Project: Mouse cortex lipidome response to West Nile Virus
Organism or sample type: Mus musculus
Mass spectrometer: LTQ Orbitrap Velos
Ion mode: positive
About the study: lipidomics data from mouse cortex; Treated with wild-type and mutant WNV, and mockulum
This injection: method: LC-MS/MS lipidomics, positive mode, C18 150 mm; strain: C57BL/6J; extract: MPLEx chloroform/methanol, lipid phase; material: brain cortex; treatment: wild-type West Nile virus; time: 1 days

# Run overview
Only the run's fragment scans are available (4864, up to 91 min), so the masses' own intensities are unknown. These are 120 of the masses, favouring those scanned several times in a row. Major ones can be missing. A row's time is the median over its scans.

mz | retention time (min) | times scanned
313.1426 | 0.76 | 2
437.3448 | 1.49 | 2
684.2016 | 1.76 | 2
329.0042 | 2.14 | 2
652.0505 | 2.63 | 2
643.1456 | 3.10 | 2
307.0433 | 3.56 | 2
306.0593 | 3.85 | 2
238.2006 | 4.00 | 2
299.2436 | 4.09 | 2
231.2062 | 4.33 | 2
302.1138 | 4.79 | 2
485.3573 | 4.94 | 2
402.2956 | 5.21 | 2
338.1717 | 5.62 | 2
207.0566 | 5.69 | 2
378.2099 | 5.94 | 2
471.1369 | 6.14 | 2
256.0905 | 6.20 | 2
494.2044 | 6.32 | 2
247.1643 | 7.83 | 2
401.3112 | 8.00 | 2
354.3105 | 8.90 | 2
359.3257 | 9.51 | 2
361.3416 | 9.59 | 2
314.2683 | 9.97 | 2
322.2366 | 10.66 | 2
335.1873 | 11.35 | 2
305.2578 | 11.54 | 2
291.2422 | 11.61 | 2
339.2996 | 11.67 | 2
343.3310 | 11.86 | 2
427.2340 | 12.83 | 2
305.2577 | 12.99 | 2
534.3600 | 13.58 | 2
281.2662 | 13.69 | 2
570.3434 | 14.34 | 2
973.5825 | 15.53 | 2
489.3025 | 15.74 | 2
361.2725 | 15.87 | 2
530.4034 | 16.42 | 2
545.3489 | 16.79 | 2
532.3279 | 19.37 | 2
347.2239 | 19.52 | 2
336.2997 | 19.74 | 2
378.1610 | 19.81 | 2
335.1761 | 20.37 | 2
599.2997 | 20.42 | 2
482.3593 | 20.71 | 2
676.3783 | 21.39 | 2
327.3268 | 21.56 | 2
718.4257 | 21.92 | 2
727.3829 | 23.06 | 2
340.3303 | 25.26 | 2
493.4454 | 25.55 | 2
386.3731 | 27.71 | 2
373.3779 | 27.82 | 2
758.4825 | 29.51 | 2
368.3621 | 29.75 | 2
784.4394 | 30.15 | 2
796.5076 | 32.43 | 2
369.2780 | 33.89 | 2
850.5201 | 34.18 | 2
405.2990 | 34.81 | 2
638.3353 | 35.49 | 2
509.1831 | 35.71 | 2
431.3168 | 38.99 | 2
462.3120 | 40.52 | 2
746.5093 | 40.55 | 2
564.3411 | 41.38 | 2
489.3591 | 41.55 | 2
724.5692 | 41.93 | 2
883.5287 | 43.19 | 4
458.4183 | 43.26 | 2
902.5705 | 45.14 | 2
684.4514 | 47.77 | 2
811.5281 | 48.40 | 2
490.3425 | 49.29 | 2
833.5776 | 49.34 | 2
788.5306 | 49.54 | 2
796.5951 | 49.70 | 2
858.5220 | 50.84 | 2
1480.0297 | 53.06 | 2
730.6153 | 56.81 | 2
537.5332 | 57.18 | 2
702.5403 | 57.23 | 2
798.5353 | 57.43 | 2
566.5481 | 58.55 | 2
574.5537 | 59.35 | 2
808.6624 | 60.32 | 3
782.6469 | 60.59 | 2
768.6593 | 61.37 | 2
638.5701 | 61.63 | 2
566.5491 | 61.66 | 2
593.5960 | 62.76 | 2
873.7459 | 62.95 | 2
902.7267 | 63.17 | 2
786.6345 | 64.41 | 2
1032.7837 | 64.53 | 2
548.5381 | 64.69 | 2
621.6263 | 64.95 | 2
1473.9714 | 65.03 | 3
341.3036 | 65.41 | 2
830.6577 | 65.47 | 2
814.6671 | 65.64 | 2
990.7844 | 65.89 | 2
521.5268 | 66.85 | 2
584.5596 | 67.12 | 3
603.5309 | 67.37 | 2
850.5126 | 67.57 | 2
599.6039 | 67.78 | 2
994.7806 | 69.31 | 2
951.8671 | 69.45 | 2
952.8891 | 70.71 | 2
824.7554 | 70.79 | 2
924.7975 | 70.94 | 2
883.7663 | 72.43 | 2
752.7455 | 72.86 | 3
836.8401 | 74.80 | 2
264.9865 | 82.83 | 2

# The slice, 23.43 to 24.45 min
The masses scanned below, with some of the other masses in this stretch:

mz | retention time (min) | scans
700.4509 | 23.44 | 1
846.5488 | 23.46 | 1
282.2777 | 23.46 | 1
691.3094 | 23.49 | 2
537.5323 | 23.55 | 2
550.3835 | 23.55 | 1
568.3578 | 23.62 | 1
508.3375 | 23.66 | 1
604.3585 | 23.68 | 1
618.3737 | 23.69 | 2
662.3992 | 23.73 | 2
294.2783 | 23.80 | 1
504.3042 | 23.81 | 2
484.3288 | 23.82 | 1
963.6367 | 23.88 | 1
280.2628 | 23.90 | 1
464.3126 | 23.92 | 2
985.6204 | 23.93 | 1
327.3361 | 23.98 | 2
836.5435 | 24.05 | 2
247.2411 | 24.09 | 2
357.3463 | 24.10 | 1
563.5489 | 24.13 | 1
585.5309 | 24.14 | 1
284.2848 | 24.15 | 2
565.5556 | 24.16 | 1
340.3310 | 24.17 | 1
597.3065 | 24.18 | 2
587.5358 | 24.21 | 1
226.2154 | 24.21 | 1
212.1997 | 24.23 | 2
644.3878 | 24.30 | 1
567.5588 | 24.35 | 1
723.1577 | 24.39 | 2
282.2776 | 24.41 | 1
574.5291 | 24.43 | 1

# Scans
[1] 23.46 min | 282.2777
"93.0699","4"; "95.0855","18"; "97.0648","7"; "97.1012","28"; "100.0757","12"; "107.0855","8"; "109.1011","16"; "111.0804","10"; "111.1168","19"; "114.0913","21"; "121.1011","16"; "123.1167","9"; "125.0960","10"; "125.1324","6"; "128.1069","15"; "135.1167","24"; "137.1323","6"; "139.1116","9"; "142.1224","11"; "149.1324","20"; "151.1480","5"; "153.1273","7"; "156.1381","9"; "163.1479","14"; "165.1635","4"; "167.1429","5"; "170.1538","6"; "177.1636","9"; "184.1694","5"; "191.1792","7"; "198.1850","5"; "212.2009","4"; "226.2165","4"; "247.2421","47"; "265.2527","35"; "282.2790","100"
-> Tentatively the lipid FA 18:1 amide (C18H35NO, [M+H]+). Confidence 0.53.
Assigned peaks: m/z 282.2790 C18H36NO+ precursor; m/z 265.2527 C18H33O+ (loss of NH3); m/z 247.2421 C18H31+ (loss of H2O + NH3); m/z 226.2165 C14H28NO+ (loss of C4H8); m/z 212.2009 C13H26NO+ (loss of C5H10); m/z 198.1850 C12H24NO+ (loss of C6H12); m/z 184.1694 C11H22NO+ (loss of C7H14); m/z 170.1538 C10H20NO+; m/z 167.1429 C11H19O+; m/z 165.1635 C12H21+; m/z 156.1381 C9H18NO+; m/z 153.1273 C10H17O+; m/z 151.1480 C11H19+; m/z 149.1324 C11H17+; m/z 142.1224 C8H16NO+; m/z 139.1116 C9H15O+; m/z 137.1323 C10H17+; m/z 135.1167 C10H15+; m/z 128.1069 C7H14NO+; m/z 125.1324 C9H17+; m/z 125.0960 C8H13O+; m/z 123.1167 C9H15+; m/z 121.1011 C9H13+; m/z 114.0913 C6H12NO+; m/z 111.1168 C8H15+; m/z 111.0804 C7H11O+; m/z 109.1011 C8H13+; m/z 107.0855 C8H11+; m/z 100.0757 C5H10NO+; m/z 97.1012 C7H13+; m/z 97.0648 C6H9O+; m/z 95.0855 C7H11+; m/z 93.0699 C7H9+

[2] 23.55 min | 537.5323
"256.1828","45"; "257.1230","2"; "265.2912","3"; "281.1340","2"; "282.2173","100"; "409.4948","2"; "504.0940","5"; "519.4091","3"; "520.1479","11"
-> Tentative composition C34H69N2O2+. A better scan would help confirm this. Some main peaks are unassigned, so the spectrum may be mixed.

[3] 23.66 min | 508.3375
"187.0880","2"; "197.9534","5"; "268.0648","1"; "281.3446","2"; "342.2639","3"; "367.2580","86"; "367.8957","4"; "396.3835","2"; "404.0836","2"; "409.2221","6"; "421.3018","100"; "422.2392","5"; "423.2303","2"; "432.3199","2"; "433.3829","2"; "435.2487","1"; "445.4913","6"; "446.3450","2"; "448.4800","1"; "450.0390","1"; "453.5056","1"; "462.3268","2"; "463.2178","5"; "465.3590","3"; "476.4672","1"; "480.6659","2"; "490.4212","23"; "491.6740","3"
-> Tentative composition C25H51NO7P+. A better scan would help confirm this.

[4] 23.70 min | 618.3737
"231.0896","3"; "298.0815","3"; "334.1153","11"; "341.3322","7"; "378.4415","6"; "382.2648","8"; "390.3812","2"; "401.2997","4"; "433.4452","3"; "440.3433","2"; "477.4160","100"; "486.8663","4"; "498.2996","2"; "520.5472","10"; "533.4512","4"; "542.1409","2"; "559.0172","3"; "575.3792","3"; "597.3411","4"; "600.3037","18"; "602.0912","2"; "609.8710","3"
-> The ion is C31H57NO9P+. A better scan would help confirm this.

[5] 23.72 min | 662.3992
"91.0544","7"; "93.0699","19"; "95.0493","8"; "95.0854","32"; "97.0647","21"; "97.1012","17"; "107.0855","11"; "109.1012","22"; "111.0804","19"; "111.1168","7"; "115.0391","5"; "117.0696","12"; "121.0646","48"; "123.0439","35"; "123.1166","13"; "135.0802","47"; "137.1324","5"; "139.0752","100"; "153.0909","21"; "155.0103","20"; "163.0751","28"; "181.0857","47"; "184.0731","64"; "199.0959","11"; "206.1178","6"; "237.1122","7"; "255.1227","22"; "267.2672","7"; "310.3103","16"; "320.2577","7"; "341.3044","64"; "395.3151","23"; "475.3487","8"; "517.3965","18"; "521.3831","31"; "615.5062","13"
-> Precursor loses C2H8NO4P to 521.3831. Low-mass fragments fit 135.0802 C9H11O+, 123.1166 C9H15+, 123.0439 C7H7O2+, 121.0646 C8H9O+, 117.0696 C9H9+, 115.0391 C5H7O3+, 111.1168 C8H15+, 111.0804 C7H11O+, 109.1012 C8H13+, 107.0855 C8H11+, 97.1012 C7H13+, 97.0647 C6H9O+, 95.0854 C7H11+, 95.0493 C6H7O+, 93.0699 C7H9+, 91.0544 C7H7+. Candidate ion formulas, none certain: C33H61NO10P+, score 0.21.

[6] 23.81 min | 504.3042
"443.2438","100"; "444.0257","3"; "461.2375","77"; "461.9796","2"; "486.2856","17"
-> The ion is C23H48NNaO7P+. A better scan would help confirm this.

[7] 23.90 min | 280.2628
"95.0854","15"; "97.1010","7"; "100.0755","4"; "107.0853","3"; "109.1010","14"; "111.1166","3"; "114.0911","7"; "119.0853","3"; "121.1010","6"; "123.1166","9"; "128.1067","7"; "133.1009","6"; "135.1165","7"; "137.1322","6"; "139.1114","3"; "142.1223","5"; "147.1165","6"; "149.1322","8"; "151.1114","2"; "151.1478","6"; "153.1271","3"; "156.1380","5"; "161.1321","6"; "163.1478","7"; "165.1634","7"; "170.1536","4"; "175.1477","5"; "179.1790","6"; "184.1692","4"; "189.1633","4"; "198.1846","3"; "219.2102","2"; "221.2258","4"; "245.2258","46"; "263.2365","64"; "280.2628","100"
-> Probably FA 18:2 amide, C18H33NO, as [M+H]+. Confidence 0.81.
Assigned peaks: m/z 280.2628 C18H34NO+ precursor; m/z 263.2365 C18H31O+ (loss of NH3); m/z 245.2258 C18H29+ (loss of H2O + NH3); m/z 221.2258 C16H29+ (loss of C2H5NO); m/z 198.1846 C12H24NO+ (loss of C6H10); m/z 184.1692 C11H22NO+ (loss of C7H12); m/z 179.1790 C13H23+; m/z 170.1536 C10H20NO+; m/z 165.1634 C12H21+; m/z 163.1478 C12H19+; m/z 156.1380 C9H18NO+; m/z 151.1478 C11H19+; m/z 149.1322 C11H17+; m/z 147.1165 C11H15+; m/z 142.1223 C8H16NO+; m/z 139.1114 C9H15O+; m/z 137.1322 C10H17+; m/z 135.1165 C10H15+; m/z 133.1009 C10H13+; m/z 128.1067 C7H14NO+; m/z 123.1166 C9H15+; m/z 121.1010 C9H13+; m/z 119.0853 C9H11+; m/z 114.0911 C6H12NO+; m/z 111.1166 C8H15+; m/z 109.1010 C8H13+; m/z 107.0853 C8H11+; m/z 100.0755 C5H10NO+; m/z 97.1010 C7H13+; m/z 95.0854 C7H11+

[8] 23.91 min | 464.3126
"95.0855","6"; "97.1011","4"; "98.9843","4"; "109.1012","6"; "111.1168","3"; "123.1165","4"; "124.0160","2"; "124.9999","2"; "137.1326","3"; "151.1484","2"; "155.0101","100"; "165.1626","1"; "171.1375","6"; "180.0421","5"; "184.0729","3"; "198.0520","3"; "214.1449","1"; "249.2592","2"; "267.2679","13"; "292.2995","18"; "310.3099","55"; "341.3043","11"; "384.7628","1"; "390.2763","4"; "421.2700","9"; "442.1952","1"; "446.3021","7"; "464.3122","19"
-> Ion C23H47NO6P+, likely [M+H]+ of C23H46NO6P; structure open. Confidence 0.78. Class: Glycerophospholipids.
Assigned peaks: m/z 464.3122 C23H47NO6P+ precursor; m/z 446.3021 C23H45NO5P+ (loss of H2O); m/z 421.2700 C21H42O6P+ (loss of C2H5N); m/z 341.3043 C21H41O3+; m/z 310.3099 C20H40NO+; m/z 292.2995 C20H38N+; m/z 267.2679 C18H35O+; m/z 180.0421 C5H11NO4P+; m/z 171.1375 C10H19O2+; m/z 155.0101 C3H8O5P+; m/z 123.1165 C9H15+; m/z 109.1012 C8H13+; m/z 98.9843 H4O4P+; m/z 97.1011 C7H13+; m/z 95.0855 C7H11+

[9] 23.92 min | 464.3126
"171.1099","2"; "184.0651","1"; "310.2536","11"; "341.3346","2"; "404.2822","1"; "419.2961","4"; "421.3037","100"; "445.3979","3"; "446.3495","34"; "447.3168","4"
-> The ion is C23H47NO6P+. A better scan would help confirm this.

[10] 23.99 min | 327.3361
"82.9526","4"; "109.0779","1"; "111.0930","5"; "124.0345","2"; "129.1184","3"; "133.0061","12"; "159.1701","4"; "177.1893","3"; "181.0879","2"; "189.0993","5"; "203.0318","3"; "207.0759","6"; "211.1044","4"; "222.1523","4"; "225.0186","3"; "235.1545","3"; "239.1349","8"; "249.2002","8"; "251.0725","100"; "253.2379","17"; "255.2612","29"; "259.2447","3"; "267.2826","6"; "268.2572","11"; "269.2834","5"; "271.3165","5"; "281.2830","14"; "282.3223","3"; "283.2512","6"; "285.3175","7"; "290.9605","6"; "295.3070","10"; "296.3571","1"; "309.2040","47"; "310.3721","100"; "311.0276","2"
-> The ion is C20H43N2O+. A better scan would help confirm this. Some main peaks are unassigned, so the spectrum may be mixed.

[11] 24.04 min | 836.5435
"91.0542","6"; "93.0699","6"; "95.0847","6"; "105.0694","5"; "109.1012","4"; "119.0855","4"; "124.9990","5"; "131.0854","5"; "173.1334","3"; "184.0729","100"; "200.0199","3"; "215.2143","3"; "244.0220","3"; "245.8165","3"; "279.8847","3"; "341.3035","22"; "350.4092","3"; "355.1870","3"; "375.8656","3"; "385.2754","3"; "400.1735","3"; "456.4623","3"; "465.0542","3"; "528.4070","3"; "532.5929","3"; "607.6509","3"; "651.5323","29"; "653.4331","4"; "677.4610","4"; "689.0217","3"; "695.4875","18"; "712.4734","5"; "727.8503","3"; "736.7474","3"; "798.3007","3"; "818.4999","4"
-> Probably PS 40:6, C46H78NO10P, as [M+H]+. Confidence 0.88.
Assigned peaks: m/z 341.3035 C21H41O3+; m/z 184.0729 C5H15NO4P+; m/z 131.0854 C10H11+; m/z 124.9990 C2H6O4P+; m/z 109.1012 C8H13+; m/z 105.0694 C8H9+; m/z 95.0847 C7H11+; m/z 93.0699 C7H9+; m/z 91.0542 C7H7+

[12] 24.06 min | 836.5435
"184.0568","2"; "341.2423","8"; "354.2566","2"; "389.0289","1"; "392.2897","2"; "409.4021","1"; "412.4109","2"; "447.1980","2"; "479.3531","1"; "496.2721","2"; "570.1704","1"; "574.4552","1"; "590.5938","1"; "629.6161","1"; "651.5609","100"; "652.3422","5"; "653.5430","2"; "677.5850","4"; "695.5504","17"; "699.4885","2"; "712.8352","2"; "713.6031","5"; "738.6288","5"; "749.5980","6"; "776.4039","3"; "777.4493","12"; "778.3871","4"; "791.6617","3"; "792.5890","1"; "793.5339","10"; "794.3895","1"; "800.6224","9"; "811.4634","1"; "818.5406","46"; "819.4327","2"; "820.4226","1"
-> The ion is C46H79NO10P+. Confidence 0.96. Class: Glycerophospholipids. A better scan would help confirm this.
Assigned peaks: m/z 793.5339 C45H78O9P+ (loss of HNCO); m/z 695.5504 C45H76O3P+

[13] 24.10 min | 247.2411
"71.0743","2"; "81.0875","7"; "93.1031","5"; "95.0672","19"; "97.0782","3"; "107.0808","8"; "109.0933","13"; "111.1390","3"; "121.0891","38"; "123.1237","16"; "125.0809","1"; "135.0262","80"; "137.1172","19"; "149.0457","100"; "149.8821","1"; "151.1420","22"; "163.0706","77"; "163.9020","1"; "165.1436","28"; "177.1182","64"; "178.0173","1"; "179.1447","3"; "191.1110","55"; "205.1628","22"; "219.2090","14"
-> The ion is C18H31+. A better scan would help confirm this. Some main peaks are unassigned, so the spectrum may be mixed.

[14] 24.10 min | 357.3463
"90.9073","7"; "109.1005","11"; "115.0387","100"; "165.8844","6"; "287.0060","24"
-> Low-mass fragments fit 115.0387 C5H7O3+, 109.1005 C8H13+.

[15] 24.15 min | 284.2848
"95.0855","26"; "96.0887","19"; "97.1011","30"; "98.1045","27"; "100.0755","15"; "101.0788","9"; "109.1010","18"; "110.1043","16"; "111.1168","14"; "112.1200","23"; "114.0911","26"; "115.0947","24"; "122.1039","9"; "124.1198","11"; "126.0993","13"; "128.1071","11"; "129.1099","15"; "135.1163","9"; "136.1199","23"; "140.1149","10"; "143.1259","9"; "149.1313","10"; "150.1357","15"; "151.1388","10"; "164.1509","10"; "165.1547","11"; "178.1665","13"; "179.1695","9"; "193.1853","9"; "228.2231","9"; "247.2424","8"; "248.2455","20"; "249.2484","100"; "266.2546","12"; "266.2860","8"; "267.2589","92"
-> Precursor loses NH3 to 267.2589, H2O + NH3 to 249.2484.

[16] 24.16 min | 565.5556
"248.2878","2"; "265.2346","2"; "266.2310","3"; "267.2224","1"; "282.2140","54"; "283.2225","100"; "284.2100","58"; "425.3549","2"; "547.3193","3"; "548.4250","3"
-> Tentative composition C36H71N2O2+. What was isolated is the M+2 isotope of that ion.

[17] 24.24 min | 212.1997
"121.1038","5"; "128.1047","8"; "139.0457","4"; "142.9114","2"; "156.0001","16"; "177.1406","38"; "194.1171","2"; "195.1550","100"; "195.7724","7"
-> The ion is C13H26NO+. A better scan would help confirm this. Some main peaks are unassigned, so the spectrum may be mixed.

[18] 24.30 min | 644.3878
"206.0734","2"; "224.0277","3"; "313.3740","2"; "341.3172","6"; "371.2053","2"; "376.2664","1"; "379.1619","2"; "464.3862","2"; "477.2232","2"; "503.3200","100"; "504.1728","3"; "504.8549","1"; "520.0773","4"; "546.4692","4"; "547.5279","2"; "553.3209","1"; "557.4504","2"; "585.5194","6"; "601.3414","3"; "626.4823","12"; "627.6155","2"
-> Tentative composition C33H59NO9P+. A better scan would help confirm this.

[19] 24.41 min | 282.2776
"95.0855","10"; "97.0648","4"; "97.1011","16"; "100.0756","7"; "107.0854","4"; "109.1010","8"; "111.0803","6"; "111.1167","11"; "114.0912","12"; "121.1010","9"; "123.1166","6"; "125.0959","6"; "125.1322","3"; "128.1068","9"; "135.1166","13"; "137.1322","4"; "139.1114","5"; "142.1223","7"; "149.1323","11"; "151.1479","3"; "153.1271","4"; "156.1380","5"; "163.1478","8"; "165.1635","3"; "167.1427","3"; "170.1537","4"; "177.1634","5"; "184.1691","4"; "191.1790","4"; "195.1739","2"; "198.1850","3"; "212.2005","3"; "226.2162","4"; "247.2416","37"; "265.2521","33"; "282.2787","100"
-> Tentatively the lipid FA 18:1 amide (C18H35NO, [M+H]+). Confidence 0.50.
Assigned peaks: m/z 282.2787 C18H36NO+ precursor; m/z 265.2521 C18H33O+ (loss of NH3); m/z 247.2416 C18H31+ (loss of H2O + NH3); m/z 226.2162 C14H28NO+ (loss of C4H8); m/z 212.2005 C13H26NO+ (loss of C5H10); m/z 198.1850 C12H24NO+ (loss of C6H12); m/z 195.1739 C13H23O+ (loss of C5H13N); m/z 184.1691 C11H22NO+ (loss of C7H14); m/z 170.1537 C10H20NO+; m/z 167.1427 C11H19O+; m/z 165.1635 C12H21+; m/z 156.1380 C9H18NO+; m/z 153.1271 C10H17O+; m/z 151.1479 C11H19+; m/z 149.1323 C11H17+; m/z 142.1223 C8H16NO+; m/z 139.1114 C9H15O+; m/z 137.1322 C10H17+; m/z 135.1166 C10H15+; m/z 128.1068 C7H14NO+; m/z 125.1322 C9H17+; m/z 125.0959 C8H13O+; m/z 123.1166 C9H15+; m/z 121.1010 C9H13+; m/z 114.0912 C6H12NO+; m/z 111.1167 C8H15+; m/z 111.0803 C7H11O+; m/z 109.1010 C8H13+; m/z 107.0854 C8H11+; m/z 100.0756 C5H10NO+; m/z 97.1011 C7H13+; m/z 97.0648 C6H9O+; m/z 95.0855 C7H11+

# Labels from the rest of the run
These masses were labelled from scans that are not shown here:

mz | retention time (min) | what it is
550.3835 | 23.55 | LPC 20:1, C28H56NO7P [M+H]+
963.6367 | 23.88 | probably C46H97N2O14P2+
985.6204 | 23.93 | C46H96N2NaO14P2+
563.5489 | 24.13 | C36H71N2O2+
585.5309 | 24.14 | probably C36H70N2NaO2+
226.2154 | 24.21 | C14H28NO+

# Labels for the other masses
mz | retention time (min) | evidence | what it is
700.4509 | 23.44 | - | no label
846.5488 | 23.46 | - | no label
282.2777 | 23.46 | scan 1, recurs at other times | tentatively FA 18:1 amide, C18H35NO [M+H]+, usually a lab contaminant (perhaps background, or a peak's tail)
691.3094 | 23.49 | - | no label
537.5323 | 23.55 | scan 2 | tentatively C34H69N2O2+ (the spectrum may be mixed)
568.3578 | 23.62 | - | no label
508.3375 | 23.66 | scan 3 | tentatively C25H51NO7P+
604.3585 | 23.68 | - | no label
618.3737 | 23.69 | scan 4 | probably C31H57NO9P+
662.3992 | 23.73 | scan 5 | no label
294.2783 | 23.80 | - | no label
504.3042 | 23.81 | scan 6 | probably C23H48NNaO7P+
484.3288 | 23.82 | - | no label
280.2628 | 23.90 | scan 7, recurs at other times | likely FA 18:2 amide, C18H33NO [M+H]+ (perhaps background, or a peak's tail)
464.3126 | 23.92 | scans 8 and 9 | probably C23H46NO6P [M+H]+
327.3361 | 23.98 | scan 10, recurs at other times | probably C20H43N2O+ (the spectrum may be mixed) (perhaps background, or a peak's tail)
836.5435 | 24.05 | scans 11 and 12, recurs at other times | likely PS 40:6, C46H78NO10P [M+H]+ (perhaps background, or a peak's tail)
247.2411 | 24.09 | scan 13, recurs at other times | probably C18H31+ (the spectrum may be mixed) (perhaps background, or a peak's tail)
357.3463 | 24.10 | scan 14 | no label
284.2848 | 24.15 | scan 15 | no label
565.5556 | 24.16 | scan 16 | perhaps an isotope peak of C36H71N2O2+
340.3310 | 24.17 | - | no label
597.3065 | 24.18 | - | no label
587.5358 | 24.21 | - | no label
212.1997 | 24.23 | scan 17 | probably C13H26NO+ (the spectrum may be mixed)
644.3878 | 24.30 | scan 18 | tentatively C33H59NO9P+
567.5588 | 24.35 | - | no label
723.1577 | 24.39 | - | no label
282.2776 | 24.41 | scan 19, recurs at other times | tentatively FA 18:1 amide, C18H35NO [M+H]+, usually a lab contaminant (perhaps background, or a peak's tail)
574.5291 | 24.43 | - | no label